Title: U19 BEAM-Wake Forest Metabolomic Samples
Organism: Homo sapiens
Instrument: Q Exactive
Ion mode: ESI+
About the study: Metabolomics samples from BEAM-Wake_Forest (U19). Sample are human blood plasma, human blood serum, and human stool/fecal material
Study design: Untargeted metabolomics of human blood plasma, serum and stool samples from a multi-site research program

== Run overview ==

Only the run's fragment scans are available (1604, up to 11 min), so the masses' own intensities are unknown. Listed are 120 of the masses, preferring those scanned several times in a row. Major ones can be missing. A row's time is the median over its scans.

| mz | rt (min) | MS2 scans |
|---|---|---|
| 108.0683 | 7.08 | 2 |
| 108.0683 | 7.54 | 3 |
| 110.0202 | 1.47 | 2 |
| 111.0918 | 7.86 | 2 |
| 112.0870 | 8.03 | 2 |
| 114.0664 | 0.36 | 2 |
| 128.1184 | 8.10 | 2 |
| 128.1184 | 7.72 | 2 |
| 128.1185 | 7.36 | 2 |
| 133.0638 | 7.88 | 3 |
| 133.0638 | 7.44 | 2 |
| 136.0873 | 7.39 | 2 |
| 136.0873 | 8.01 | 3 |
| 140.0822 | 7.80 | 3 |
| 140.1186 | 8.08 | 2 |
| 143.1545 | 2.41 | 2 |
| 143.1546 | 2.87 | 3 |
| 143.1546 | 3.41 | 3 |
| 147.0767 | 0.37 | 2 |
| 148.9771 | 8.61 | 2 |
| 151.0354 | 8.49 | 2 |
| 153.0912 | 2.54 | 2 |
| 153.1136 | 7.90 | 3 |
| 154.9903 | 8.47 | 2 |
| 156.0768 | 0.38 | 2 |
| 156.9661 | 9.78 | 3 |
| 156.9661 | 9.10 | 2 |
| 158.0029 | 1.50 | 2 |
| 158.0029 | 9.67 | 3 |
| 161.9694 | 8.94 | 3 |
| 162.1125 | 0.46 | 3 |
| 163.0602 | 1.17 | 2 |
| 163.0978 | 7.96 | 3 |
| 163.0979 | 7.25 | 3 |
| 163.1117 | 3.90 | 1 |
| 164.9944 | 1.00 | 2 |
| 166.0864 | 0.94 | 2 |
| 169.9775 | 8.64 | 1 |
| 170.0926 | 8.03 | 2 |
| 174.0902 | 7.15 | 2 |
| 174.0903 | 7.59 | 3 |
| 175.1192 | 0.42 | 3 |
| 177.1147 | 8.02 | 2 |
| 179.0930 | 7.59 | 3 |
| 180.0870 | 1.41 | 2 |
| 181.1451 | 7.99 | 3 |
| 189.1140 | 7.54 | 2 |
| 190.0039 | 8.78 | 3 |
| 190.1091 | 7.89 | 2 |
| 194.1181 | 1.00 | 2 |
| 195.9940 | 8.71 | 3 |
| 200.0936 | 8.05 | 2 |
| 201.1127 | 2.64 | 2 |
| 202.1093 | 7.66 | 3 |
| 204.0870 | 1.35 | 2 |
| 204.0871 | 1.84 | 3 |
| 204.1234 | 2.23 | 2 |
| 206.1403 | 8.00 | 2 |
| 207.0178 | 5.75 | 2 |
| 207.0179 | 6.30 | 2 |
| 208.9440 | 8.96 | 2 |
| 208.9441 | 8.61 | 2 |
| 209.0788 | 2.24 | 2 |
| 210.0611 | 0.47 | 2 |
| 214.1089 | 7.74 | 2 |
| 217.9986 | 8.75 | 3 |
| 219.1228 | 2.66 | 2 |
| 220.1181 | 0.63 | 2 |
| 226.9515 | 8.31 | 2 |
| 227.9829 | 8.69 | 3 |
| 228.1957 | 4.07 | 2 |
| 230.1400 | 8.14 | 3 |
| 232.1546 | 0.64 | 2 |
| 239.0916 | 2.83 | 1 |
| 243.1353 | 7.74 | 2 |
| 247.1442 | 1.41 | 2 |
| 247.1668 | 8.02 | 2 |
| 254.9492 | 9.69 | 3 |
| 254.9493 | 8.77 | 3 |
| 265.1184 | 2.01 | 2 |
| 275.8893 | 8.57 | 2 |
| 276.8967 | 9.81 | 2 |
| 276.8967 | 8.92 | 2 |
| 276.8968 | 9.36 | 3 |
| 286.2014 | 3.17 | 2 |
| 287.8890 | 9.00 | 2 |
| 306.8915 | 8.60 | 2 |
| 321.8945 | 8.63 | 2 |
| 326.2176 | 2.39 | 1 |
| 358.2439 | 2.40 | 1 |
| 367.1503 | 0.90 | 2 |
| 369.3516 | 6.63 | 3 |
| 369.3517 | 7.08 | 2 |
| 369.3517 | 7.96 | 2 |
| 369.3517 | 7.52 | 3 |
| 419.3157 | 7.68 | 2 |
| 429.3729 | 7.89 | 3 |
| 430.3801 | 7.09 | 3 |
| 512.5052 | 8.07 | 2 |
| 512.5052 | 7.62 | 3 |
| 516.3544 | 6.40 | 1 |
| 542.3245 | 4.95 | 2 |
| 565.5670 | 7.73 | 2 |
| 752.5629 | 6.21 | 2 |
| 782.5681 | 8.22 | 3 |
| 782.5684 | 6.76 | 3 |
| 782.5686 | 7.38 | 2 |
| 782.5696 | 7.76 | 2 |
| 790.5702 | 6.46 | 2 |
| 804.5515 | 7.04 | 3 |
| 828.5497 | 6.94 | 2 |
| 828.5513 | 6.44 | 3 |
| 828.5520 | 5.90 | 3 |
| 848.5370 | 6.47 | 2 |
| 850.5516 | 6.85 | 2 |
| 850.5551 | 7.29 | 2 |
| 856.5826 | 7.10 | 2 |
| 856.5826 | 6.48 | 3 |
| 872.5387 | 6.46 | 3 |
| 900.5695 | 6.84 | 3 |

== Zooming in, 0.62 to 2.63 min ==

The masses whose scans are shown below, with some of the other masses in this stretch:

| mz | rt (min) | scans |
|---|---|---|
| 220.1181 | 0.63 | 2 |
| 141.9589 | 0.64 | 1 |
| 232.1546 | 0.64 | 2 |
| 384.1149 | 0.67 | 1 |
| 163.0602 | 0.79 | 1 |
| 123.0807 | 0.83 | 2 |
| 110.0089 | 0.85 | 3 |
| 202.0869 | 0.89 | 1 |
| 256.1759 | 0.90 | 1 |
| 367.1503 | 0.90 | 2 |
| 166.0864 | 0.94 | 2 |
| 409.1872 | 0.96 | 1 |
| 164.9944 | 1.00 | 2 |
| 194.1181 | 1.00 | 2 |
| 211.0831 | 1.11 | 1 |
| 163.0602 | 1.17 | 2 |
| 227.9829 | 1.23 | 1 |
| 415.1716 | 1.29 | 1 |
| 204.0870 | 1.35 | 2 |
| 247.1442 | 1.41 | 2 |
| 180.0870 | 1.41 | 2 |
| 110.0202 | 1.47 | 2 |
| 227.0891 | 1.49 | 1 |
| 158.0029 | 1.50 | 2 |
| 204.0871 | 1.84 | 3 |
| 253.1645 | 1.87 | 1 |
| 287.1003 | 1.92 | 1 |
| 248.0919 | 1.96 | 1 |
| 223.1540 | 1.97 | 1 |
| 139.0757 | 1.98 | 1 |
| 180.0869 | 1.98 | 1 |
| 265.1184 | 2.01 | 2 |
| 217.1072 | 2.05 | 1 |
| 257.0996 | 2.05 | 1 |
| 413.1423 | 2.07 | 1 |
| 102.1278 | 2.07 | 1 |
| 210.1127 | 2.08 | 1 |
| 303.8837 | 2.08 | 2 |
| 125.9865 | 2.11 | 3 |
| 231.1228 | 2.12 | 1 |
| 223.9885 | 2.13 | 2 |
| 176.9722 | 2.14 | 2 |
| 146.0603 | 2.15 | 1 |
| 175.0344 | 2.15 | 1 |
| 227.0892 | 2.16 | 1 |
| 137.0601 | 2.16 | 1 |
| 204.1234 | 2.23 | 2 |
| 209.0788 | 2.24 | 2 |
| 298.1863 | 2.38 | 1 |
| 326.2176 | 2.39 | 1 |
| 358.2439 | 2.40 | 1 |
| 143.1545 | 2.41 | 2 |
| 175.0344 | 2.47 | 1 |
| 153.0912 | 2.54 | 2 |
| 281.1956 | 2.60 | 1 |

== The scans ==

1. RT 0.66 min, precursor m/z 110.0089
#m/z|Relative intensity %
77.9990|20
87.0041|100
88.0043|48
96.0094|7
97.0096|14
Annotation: Likely magnesium adduct ion: MgC3H4NO2+. Confidence 0.94.

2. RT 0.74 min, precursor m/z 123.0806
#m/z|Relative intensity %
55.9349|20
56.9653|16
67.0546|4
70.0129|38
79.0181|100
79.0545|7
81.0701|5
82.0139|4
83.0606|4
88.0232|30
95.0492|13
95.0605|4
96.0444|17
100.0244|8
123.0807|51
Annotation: Ion C8H11O+, likely [M+H]+ of C8H10O; structure open.

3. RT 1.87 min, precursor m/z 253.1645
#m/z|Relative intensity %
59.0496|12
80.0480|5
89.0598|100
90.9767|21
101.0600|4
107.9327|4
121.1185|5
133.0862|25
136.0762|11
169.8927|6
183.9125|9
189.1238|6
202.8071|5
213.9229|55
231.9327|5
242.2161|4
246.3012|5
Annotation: Ion C11H25O6+, likely [M+H]+ of C11H24O6; structure open. A better scan would help confirm this. Confidence 0.93.
Peak formulas, by exact mass: m/z 59.0496 C3H7O+ (loss of C8H18O5) | m/z 89.0598 C4H9O2+ (loss of C7H16O4) | m/z 101.0600 C5H9O2+ | m/z 133.0862 C6H13O3+ (loss of C5H12O3)
Ranked candidates for C11H24O6 [M+H]+: CC(CO)OCCOCCOCCOCCO (in silico) (10%) | none of these (90%)

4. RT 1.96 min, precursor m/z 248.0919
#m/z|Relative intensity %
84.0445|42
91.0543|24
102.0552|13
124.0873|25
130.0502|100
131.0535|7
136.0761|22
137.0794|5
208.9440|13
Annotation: Tentatively N-Phenylacetylglutamic acid, O=C(O)CCC(NC(=O)Cc1ccccc1)C(=O)O or a related isomer (C13H15NO5, [M+H-H2O]+). Confidence 0.61. Class: Carboxylic acids and derivatives.
Peak formulas, by exact mass: m/z 84.0445 C4H6NO+ (loss of C9H8O3) | m/z 91.0543 C7H7+ (loss of C6H7NO4) | m/z 102.0552 C4H8NO2+ (loss of C9H6O2) | m/z 130.0502 C5H8NO3+ (loss of C8H6O) | m/z 136.0761 C8H10NO+ (loss of C5H4O3)
Ranked candidates for C13H15NO5 [M+H-H2O]+: N-Phenylacetylglutamic acid, O=C(O)CCC(NC(=O)Cc1ccccc1)C(=O)O (43%) | none of these (57%)

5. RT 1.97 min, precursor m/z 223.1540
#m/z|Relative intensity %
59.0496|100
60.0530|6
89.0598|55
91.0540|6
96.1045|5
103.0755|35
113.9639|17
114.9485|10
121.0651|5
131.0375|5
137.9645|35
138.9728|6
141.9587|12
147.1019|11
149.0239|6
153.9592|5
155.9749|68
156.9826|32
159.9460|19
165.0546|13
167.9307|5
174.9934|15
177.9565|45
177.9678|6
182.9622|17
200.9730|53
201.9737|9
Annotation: Ion C10H23O5+, likely [M+H]+ of C10H22O5; structure open. Much of the strong signal is not assigned to this ion.

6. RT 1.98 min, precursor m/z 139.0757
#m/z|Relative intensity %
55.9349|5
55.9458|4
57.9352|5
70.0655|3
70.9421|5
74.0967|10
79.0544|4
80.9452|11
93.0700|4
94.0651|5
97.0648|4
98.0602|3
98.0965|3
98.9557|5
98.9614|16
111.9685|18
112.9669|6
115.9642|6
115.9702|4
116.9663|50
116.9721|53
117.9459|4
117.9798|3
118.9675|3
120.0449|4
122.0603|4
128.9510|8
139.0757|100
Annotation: Ion formula C8H11O2+; adduct and structure open. A better scan would help confirm this. Much of the strong signal is not assigned to this ion.

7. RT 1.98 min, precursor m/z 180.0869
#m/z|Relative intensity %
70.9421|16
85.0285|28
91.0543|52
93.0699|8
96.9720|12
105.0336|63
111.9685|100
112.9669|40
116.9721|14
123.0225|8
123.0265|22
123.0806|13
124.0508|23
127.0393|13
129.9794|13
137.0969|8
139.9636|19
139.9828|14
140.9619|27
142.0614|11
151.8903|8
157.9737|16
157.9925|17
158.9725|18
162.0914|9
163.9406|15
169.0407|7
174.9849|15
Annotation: Ion formula probably C6H14NO5+. Much of the strong signal is not assigned to this ion.

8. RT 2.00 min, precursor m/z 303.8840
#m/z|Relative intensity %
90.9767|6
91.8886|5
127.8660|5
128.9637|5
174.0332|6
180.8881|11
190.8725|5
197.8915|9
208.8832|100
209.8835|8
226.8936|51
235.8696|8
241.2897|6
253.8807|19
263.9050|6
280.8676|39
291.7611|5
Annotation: Likely inorganic or metal-containing ion. Confidence 0.80.

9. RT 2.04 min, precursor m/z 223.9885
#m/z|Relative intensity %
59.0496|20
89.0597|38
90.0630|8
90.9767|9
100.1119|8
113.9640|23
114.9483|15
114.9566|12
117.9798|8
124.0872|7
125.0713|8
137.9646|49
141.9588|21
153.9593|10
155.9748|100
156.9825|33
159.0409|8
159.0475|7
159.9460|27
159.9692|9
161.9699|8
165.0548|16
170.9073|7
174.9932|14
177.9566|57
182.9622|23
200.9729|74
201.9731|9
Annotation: Likely inorganic or metal-containing ion. Confidence 0.80.

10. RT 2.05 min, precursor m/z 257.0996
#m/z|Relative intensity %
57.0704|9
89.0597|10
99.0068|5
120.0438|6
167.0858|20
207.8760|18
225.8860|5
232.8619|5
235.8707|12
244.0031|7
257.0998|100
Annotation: Ion formula C10H18NaO6+; adduct and structure open. This ion alone may not settle the call.

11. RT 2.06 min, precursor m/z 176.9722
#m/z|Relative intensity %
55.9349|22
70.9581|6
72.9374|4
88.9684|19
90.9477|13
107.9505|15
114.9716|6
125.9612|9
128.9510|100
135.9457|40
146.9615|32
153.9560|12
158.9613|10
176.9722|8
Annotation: Likely inorganic or metal-containing ion. Confidence 0.80.

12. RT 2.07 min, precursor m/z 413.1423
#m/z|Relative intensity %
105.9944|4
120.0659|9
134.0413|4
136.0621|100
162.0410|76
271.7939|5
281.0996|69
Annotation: Likely N6-Threonylcarbamoyladenosine, CC(O)C(NC(=O)Nc1ncnc2c1ncn2C1OC(CO)C(O)C1O)C(=O)O (C15H20N6O8, [M+H]+). Confidence 0.76. Class: Purine nucleosides.
Peak formulas, by exact mass: m/z 120.0659 C4H10NO3+ (*NC(C(=O)O)C(C)O) | m/z 136.0621 C5H6N5+ protonated adenine | m/z 162.0410 C6H4N5O+ | m/z 281.0996 C10H13N6O4+ (*n1cnc2c(NC(=O)NC(C(=O)O)C(C)O)ncnc21)
Ranked candidates for C15H20N6O8 [M+H]+: N6-Threonylcarbamoyladenosine, CC(O)C(NC(=O)Nc1ncnc2c1ncn2C1OC(CO)C(O)C1O)C(=O)O (76%) | none of these (24%)

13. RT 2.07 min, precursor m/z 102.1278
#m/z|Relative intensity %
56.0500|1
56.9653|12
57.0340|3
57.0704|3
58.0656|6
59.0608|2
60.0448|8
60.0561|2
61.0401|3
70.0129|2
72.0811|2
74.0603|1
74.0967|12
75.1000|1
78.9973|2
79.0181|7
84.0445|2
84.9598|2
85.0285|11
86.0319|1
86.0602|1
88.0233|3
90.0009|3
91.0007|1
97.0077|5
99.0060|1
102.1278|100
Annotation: Ion C6H16N+, likely [M+H]+ of C6H15N; structure open.

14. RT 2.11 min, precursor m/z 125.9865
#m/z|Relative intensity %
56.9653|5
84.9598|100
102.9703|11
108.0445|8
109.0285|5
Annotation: Likely calcium adduct ion: CaC3H4NO2+. Confidence 0.65.

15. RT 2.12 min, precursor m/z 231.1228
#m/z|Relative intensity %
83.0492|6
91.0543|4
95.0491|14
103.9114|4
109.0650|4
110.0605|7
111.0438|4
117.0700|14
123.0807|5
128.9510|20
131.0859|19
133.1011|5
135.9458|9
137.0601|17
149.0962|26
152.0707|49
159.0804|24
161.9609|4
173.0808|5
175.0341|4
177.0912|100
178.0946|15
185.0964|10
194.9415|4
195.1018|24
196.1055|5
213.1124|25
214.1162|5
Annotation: Ion C11H19O5+, likely [M+H]+ of C11H18O5; structure open. Confidence 0.77.
Peak formulas, by exact mass: m/z 83.0492 C5H7O+ (loss of C6H12O4) | m/z 91.0543 C7H7+ | m/z 95.0491 C6H7O+ (loss of C5H12O4) | m/z 109.0650 C7H9O+ (loss of C4H10O4) | m/z 111.0438 C6H7O2+ (loss of C5H12O3) | m/z 117.0700 C9H9+ | m/z 123.0807 C8H11O+ (loss of C3H8O4) | m/z 131.0859 C10H11+ | m/z 133.1011 C10H13+ | m/z 137.0601 C8H9O2+ | m/z 149.0962 C10H13O+ | m/z 159.0804 C11H11O+ | m/z 173.0808 C8H13O4+ (loss of C3H6O) | m/z 177.0912 C11H13O2+ (loss of 3 H2O) | m/z 195.1018 C11H15O3+ (loss of 2 H2O) | m/z 213.1124 C11H17O4+ (loss of H2O)

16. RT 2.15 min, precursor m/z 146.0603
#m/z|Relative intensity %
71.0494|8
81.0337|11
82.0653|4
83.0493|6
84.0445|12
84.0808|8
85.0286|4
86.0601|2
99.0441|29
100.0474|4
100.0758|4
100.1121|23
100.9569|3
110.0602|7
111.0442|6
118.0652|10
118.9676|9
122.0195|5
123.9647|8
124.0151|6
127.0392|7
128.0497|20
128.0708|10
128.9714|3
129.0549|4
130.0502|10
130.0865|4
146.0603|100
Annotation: Ion formula probably C9H8NO+.

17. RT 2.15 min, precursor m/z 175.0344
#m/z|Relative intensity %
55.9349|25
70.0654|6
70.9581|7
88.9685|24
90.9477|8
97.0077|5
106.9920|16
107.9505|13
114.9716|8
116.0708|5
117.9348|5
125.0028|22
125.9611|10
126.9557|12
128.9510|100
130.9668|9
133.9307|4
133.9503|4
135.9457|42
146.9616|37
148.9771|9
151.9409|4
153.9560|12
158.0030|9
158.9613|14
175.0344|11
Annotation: Likely inorganic or metal-containing ion. Confidence 0.80.

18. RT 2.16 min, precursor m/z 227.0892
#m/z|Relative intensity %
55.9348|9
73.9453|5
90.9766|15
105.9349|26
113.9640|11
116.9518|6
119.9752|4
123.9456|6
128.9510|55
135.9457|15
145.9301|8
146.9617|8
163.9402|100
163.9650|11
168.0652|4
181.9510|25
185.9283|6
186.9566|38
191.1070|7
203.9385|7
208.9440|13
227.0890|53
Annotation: Likely inorganic or metal-containing ion. Confidence 0.80.

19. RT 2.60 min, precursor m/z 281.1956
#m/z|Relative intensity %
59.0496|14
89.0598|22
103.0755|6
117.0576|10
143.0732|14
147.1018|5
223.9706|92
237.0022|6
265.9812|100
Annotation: Ion C13H29O6+, likely [M+H]+ of C13H28O6; structure open. Much of the strong signal is not assigned to this ion.

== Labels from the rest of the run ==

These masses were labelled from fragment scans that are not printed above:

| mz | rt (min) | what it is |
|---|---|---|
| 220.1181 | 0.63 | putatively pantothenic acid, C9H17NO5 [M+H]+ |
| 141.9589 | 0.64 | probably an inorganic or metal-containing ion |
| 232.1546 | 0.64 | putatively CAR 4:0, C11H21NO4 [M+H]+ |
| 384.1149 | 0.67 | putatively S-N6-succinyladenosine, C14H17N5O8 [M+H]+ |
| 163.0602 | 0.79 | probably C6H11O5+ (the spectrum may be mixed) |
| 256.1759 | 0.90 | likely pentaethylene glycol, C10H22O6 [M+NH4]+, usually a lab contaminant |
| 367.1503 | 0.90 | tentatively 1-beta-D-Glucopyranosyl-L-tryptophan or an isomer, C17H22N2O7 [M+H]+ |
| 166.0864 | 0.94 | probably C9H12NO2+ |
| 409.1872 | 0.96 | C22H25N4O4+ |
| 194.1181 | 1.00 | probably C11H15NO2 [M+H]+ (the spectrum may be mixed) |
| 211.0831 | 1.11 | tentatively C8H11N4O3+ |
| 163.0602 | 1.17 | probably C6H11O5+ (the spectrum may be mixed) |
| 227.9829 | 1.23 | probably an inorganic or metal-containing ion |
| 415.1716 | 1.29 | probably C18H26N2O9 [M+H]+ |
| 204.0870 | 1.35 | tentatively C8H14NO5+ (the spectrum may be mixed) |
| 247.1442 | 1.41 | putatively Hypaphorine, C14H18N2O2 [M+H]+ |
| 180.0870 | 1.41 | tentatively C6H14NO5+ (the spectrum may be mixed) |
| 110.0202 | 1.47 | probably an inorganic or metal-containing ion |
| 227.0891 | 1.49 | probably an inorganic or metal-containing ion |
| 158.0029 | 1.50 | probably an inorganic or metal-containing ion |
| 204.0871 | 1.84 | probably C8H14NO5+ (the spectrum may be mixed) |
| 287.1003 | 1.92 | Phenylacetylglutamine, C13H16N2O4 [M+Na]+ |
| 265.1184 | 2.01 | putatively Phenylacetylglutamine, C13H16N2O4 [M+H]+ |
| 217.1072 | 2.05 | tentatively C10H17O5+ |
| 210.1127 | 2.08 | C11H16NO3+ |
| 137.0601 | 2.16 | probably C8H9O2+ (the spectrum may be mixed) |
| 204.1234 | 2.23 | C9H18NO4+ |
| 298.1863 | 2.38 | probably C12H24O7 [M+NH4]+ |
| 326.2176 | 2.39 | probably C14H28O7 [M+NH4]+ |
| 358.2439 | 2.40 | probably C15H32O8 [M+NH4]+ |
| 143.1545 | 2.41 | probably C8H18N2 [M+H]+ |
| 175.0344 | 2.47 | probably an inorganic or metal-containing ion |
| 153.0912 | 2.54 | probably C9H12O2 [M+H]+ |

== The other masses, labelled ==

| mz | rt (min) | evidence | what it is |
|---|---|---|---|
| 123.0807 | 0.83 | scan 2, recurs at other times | probably C8H10O [M+H]+ (perhaps background, or a peak's tail) |
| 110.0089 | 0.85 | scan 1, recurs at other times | probably a magnesium adduct ion (perhaps background, or a peak's tail) |
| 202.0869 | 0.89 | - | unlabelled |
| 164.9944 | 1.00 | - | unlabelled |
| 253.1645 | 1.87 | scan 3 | probably C11H24O6 [M+H]+ |
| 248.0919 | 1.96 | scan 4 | tentatively N-Phenylacetylglutamic acid or an isomer, C13H15NO5 [M+H-H2O]+ |
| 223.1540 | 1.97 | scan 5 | probably C10H22O5 [M+H]+ (the spectrum may be mixed) |
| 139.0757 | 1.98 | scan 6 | probably C8H11O2+ (the spectrum may be mixed) |
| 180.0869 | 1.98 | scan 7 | tentatively C6H14NO5+ (the spectrum may be mixed) |
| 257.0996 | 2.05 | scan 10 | probably C10H18NaO6+ |
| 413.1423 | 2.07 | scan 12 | likely N6-Threonylcarbamoyladenosine, C15H20N6O8 [M+H]+ |
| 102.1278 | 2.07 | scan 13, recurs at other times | probably C6H15N [M+H]+ (perhaps background, or a peak's tail) |
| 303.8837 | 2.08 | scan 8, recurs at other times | probably an inorganic or metal-containing ion (perhaps background, or a peak's tail) |
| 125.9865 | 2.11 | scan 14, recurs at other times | probably a calcium adduct ion (perhaps background, or a peak's tail) |
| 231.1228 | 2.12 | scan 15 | probably C11H18O5 [M+H]+ |
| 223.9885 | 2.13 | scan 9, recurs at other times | probably an inorganic or metal-containing ion (perhaps background, or a peak's tail) |
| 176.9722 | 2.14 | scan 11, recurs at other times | probably an inorganic or metal-containing ion (perhaps background, or a peak's tail) |
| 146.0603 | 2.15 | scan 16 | tentatively C9H8NO+ |
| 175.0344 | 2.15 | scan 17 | probably an inorganic or metal-containing ion |
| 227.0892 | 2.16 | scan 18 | probably an inorganic or metal-containing ion |
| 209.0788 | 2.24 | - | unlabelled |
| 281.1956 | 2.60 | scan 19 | probably C13H28O6 [M+H]+ (the spectrum may be mixed) |